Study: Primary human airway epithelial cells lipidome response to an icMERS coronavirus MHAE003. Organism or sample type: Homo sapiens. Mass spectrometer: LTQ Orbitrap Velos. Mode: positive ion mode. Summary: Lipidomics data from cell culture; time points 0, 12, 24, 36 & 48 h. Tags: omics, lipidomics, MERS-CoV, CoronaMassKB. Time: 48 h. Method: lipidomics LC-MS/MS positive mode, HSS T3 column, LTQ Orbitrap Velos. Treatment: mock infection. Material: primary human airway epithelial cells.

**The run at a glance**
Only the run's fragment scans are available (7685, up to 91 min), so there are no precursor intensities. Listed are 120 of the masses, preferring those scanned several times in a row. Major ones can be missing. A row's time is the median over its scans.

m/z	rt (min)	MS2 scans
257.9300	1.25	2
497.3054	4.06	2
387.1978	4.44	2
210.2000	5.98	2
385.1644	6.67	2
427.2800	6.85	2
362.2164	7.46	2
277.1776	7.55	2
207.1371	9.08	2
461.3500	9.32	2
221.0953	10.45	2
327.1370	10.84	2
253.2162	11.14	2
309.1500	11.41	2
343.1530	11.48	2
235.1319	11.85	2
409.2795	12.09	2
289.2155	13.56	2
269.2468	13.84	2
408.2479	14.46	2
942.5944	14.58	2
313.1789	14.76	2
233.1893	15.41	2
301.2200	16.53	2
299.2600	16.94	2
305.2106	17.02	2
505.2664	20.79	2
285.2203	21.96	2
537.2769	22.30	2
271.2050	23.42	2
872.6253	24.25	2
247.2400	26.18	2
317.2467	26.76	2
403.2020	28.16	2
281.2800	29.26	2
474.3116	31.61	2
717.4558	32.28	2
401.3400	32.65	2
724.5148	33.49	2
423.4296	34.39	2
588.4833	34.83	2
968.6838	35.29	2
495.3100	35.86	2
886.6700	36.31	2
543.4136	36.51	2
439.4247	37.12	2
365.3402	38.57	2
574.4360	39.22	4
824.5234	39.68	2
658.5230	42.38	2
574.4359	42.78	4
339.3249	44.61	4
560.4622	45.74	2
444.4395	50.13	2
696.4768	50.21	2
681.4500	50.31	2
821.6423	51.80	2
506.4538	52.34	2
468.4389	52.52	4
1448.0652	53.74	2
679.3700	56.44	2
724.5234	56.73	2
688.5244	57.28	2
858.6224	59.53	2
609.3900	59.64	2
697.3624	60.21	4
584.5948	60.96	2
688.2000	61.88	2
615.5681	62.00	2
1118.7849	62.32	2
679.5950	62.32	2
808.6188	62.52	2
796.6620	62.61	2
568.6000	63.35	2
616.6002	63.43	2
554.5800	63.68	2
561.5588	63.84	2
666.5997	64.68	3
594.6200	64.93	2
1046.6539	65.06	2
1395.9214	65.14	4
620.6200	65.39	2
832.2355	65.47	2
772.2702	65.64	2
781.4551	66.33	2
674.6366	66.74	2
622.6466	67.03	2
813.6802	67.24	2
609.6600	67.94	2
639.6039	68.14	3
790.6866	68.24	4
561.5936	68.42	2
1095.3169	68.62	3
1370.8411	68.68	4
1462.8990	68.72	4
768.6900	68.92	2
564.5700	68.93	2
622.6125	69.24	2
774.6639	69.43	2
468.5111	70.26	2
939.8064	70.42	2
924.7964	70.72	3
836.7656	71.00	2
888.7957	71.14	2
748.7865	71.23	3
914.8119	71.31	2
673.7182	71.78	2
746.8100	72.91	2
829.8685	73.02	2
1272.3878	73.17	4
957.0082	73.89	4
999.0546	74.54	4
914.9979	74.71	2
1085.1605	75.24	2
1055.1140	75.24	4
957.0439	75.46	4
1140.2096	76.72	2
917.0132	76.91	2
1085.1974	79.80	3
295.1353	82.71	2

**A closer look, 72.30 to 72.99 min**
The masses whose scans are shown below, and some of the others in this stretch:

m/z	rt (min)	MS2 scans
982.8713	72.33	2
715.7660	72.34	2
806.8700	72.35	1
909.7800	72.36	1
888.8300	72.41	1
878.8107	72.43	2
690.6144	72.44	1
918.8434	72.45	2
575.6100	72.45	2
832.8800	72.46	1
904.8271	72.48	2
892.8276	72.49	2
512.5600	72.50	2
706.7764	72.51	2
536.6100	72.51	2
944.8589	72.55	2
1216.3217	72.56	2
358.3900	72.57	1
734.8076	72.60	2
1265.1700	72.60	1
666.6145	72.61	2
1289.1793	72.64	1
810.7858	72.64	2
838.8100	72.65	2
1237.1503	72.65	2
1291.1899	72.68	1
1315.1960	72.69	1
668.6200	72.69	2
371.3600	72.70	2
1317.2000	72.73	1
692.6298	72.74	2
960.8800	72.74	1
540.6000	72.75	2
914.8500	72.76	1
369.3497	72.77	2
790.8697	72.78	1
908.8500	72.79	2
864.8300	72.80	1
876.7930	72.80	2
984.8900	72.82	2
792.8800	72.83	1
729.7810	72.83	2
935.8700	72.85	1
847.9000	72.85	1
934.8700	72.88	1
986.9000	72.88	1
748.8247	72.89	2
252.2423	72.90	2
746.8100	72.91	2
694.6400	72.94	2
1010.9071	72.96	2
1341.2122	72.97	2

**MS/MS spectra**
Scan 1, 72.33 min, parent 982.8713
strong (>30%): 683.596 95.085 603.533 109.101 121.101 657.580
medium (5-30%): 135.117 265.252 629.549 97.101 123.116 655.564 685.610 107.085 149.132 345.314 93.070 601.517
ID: triacylglycerol; TG 60:5; C63H112O6; [M+NH4]+.
Annotated peaks:
- 685.610 C45H81O4+
- 683.596 C45H79O4+
- 657.580 C43H77O4+
- 655.564 C43H75O4+
- 629.549 C41H73O4+
- 603.533 C39H71O4+
- 601.517 C39H69O4+
- 345.314 C24H41O+
- 265.252 C18H33O+
- 149.132 C11H17+
- 135.117 C10H15+
- 123.116 C9H15+
- 121.101 C9H13+
- 109.101 C8H13+
- 107.085 C8H11+
- 97.101 C7H13+
- 95.085 C7H11+
- 93.070 C7H9+

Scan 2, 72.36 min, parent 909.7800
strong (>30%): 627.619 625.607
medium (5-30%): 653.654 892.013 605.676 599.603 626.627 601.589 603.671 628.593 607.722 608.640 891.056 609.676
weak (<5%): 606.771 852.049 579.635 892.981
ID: Ion formula probably C57H106NaO6+. This ion alone may not settle the call.

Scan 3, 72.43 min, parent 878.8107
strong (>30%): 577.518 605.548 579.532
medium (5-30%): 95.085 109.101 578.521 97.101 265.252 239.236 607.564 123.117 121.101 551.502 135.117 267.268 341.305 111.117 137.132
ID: [M+NH4]+ of TG 52:1, C55H104O6 (rule-based lipid annotation).
Annotated peaks:
- 607.564 C39H75O4+
- 605.548 C39H73O4+
- 579.532 C37H71O4+
- 577.518 C37H69O4+
- 551.502 C35H67O4+
- 341.305 C21H41O3+
- 267.268 C18H35O+
- 265.252 C18H33O+
- 239.236 C16H31O+
- 137.132 C10H17+
- 135.117 C10H15+
- 123.117 C9H15+
- 121.101 C9H13+
- 111.117 C8H15+
- 109.101 C8H13+
- 97.101 C7H13+
- 95.085 C7H11+

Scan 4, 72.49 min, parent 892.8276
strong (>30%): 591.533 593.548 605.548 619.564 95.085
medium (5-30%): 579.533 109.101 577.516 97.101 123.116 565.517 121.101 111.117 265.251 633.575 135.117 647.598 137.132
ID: Level 3: TG 53:1 | C56H106O6 | [M+NH4]+. Sum composition; the individual chains are not resolved.
Annotated peaks:
- 647.598 C42H79O4+
- 619.564 C40H75O4+
- 605.548 C39H73O4+
- 593.548 C38H73O4+
- 591.533 C38H71O4+
- 579.533 C37H71O4+
- 577.516 C37H69O4+
- 565.517 C36H69O4+
- 265.251 C18H33O+
- 137.132 C10H17+
- 135.117 C10H15+
- 123.116 C9H15+
- 121.101 C9H13+
- 111.117 C8H15+
- 109.101 C8H13+
- 97.101 C7H13+
- 95.085 C7H11+

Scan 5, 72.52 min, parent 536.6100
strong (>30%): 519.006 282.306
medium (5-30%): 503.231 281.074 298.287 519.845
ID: Ion formula probably C37H78N+.

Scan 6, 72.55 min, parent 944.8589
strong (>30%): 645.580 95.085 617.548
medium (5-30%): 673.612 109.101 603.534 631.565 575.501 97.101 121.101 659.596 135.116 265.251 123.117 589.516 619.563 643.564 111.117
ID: triacylglycerol; TG 57:3; C60H110O6; [M+NH4]+.
Annotated peaks:
- 673.612 C44H81O4+
- 659.596 C43H79O4+
- 645.580 C42H77O4+
- 643.564 C42H75O4+
- 631.565 C41H75O4+
- 619.563 C40H75O4+
- 617.548 C40H73O4+
- 603.534 C39H71O4+
- 589.516 C38H69O4+
- 575.501 C37H67O4+
- 265.251 C18H33O+
- 135.116 C10H15+
- 123.117 C9H15+
- 121.101 C9H13+
- 111.117 C8H15+
- 109.101 C8H13+
- 97.101 C7H13+
- 95.085 C7H11+

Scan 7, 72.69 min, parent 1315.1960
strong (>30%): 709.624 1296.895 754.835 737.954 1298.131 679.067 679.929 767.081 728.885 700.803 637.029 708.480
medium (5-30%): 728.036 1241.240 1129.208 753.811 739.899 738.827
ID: Ion formula probably C90H156NO4+. This ion alone may not settle the call. Some main peaks are unassigned, so the spectrum may be mixed.

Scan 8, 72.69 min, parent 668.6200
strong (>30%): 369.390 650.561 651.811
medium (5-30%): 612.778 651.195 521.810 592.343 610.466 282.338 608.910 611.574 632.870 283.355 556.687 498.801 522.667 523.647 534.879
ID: Ion formula probably C41H82NO5+. This scan alone may not settle the call.

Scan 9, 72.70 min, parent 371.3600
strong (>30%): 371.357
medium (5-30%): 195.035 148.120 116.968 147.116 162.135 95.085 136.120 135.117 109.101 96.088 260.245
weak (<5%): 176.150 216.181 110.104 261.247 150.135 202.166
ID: Low-mass fragments fit 147.116 C11H15+, 135.117 C10H15+, 109.101 C8H13+, 95.085 C7H11+.

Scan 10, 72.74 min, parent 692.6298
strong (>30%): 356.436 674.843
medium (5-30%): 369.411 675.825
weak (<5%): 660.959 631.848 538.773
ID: The ion is C47H82NO2+. This scan alone may not settle the call.

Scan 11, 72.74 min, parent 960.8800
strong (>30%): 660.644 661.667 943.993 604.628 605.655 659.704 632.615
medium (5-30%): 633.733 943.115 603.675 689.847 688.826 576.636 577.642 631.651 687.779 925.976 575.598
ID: Ion formula probably C61H116NO6+. The selected precursor is its M+2 isotope peak.

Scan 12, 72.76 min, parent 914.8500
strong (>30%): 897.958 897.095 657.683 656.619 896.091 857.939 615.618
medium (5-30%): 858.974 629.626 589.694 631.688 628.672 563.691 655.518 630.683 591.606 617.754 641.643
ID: Ion formula probably C59H112NO5+. This scan alone may not settle the call.

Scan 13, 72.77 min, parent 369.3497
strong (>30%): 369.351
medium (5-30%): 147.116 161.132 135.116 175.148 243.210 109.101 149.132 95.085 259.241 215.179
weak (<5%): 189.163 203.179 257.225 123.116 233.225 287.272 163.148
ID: The ion is C27H45+. Likely class: Steroids and steroid derivatives.
Annotated peaks:
- 369.351 precursor
- 287.272 C21H35+
- 259.241 C19H31+
- 257.225 C19H29+
- 243.210 C18H27+
- 233.225 C17H29+
- 215.179 C16H23+
- 203.179 C15H23+
- 189.163 C14H21+
- 175.148 C13H19+
- 163.148 C12H19+
- 161.132 C12H17+
- 149.132 C11H17+
- 147.116 C11H15+
- 135.116 C10H15+
- 123.116 C9H15+
- 109.101 C8H13+
- 95.085 C7H11+

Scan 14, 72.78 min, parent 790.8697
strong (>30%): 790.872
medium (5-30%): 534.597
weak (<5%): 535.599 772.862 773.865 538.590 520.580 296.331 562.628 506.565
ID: Tentatively N,N-dioctadecyloctadecan-1-amine oxide, CCCCCCCCCCCCCCCCCC[N+]([O-])(CCCCCCCCCCCCCCCCCC)CCCCCCCCCCCCCCCCCC or a related isomer (C54H111NO, [M+H]+).
Annotated peaks:
- 790.872 precursor
- 772.862 C54H110N+
- 562.628 C39H80N+
- 538.590 C36H76NO+
- 534.597 C37H76N+
- 520.580 C36H74N+
- 296.331 C20H42N+

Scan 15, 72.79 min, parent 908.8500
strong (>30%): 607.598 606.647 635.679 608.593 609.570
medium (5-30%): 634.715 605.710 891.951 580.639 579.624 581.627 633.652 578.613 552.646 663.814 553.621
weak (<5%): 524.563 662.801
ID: Ion formula probably C57H112NO6+. The selected precursor is its M+2 isotope peak.

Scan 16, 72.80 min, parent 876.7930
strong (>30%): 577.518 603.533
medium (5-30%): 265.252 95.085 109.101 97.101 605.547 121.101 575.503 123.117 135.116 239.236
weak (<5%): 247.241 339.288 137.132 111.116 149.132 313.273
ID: Level 3: TG 52:2 | C55H102O6 | [M+NH4]+.
Annotated peaks:
- 605.547 C39H73O4+
- 603.533 C39H71O4+
- 577.518 C37H69O4+
- 575.503 C37H67O4+
- 339.288 C21H39O3+
- 265.252 C18H33O+
- 247.241 C18H31+
- 239.236 C16H31O+
- 135.116 C10H15+
- 123.117 C9H15+
- 121.101 C9H13+
- 109.101 C8H13+
- 97.101 C7H13+
- 95.085 C7H11+

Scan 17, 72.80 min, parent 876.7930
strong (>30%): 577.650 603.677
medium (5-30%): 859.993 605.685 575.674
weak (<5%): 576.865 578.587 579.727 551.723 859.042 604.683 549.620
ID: Ion formula probably C55H106NO6+.
Annotated peaks:
- 603.677 C43H87+

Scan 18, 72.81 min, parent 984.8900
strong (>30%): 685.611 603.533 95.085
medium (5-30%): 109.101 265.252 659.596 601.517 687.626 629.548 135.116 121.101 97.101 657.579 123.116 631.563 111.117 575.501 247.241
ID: Level 3: TG 60:4 | C63H114O6 | [M+NH4]+.
Annotated peaks:
- 687.626 C45H83O4+
- 685.611 C45H81O4+
- 659.596 C43H79O4+
- 657.579 C43H77O4+
- 631.563 C41H75O4+
- 629.548 C41H73O4+
- 603.533 C39H71O4+
- 601.517 C39H69O4+
- 575.501 C37H67O4+
- 265.252 C18H33O+
- 247.241 C18H31+
- 135.116 C10H15+
- 123.116 C9H15+
- 121.101 C9H13+
- 111.117 C8H15+
- 109.101 C8H13+
- 97.101 C7H13+
- 95.085 C7H11+

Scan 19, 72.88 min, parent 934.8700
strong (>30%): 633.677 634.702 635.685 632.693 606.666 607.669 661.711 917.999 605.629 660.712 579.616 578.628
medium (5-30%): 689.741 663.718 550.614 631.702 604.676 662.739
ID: Ion formula probably C59H114NO6+. The selected precursor is its M+2 isotope peak.

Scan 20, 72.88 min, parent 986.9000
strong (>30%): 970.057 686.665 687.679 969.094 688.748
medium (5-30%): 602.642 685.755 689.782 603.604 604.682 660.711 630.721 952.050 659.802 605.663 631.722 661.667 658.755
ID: Ion formula probably C63H120NO6+. This scan alone may not settle the call.

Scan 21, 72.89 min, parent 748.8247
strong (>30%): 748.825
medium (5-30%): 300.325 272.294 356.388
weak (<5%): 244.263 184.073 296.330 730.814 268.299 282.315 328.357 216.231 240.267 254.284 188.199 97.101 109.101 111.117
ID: Formula candidates: C51H106NO+ 0.89. Under C51H106NO+: fragment formulas: 730.814 C51H104N+, 356.388 C23H50NO+, 328.357 C21H46NO+, 300.325 C19H42NO+, 296.330 C20H42N+, 282.315 C19H40N+, 272.294 C17H38NO+, 268.299 C18H38N+, 254.284 C17H36N+, 244.263 C15H34NO+, 240.267 C16H34N+, 216.231 C13H30NO+, 188.199 C11H26NO+, 109.101 C8H13+, 97.101 C7H13+. Losses from the precursor: H2O to 730.814.

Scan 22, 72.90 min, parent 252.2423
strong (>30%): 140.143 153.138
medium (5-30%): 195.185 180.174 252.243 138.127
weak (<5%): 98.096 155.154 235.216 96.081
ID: C15H30N3+; most likely C15H29N3 as [M+H]+. No structure assigned.
Annotated peaks:
- 252.243 precursor
- 195.185 C12H23N2+
- 180.174 C12H22N+
- 153.138 C9H17N2+
- 140.143 C9H18N+
- 138.127 C9H16N+
- 98.096 C6H12N+

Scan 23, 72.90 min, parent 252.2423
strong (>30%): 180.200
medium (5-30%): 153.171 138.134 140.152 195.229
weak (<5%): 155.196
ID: The ion is C15H30N3+. This scan alone may not settle the call. Some main peaks are unassigned, so the spectrum may be mixed.

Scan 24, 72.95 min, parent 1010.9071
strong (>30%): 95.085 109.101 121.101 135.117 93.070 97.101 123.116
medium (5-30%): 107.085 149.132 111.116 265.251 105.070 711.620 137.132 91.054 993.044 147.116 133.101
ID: C65H120NO6+; most likely C65H116O6 as [M+NH4]+. No structure assigned. Likely class: Glycerolipids.
Annotated peaks:
- 265.251 C18H33O+
- 149.132 C11H17+
- 147.116 C11H15+
- 137.132 C10H17+
- 135.117 C10H15+
- 133.101 C10H13+
- 123.116 C9H15+
- 121.101 C9H13+
- 111.116 C8H15+
- 109.101 C8H13+
- 107.085 C8H11+
- 105.070 C8H9+
- 97.101 C7H13+
- 95.085 C7H11+
- 93.070 C7H9+
- 91.054 C7H7+

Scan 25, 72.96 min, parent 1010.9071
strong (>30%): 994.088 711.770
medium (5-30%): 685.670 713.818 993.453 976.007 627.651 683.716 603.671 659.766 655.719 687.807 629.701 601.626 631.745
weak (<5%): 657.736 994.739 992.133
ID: Ion formula probably C65H120NO6+. Some main peaks are unassigned, so the spectrum may be mixed.

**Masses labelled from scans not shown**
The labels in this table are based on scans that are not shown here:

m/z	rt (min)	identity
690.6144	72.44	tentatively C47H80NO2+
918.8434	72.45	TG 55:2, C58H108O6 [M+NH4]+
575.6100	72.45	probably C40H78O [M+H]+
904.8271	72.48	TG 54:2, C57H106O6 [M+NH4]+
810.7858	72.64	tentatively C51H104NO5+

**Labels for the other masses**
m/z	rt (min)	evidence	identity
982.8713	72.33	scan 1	TG 60:5, C63H112O6 [M+NH4]+
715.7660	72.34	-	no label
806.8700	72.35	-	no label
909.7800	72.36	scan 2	tentatively C57H106NaO6+
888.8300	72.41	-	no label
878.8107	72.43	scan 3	TG 52:1, C55H104O6 [M+NH4]+
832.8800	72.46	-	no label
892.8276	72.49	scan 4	TG 53:1, C56H106O6 [M+NH4]+
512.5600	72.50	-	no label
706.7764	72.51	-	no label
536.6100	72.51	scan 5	tentatively C37H78N+
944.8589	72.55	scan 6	TG 57:3, C60H110O6 [M+NH4]+
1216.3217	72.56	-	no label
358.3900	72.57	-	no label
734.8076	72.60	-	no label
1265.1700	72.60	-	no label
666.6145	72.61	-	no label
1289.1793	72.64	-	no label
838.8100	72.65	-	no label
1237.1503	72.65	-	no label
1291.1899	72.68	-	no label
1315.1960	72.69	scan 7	tentatively C90H156NO4+ (the spectrum may be mixed)
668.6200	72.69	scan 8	tentatively C41H82NO5+
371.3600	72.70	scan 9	no label
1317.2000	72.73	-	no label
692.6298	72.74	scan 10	probably C47H82NO2+
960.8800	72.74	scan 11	perhaps an isotope peak of C61H116NO6+
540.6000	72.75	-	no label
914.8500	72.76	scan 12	tentatively C59H112NO5+
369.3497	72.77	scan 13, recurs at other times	C27H45+ (perhaps background, or a peak's tail)
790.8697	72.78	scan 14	tentatively N,N-dioctadecyloctadecan-1-amine oxide or an isomer, C54H111NO [M+H]+, usually a lab contaminant
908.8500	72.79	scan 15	perhaps an isotope peak of C57H112NO6+
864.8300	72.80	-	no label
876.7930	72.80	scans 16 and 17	TG 52:2, C55H102O6 [M+NH4]+
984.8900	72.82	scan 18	TG 60:4, C63H114O6 [M+NH4]+
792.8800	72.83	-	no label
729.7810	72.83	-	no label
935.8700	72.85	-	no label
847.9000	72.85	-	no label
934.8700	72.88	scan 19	perhaps an isotope peak of C59H114NO6+
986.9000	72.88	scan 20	tentatively C63H120NO6+
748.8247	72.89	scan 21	no label
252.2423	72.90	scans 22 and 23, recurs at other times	probably C15H29N3 [M+H]+ (perhaps background, or a peak's tail)
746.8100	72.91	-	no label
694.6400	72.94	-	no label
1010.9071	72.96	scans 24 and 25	probably C65H116O6 [M+NH4]+
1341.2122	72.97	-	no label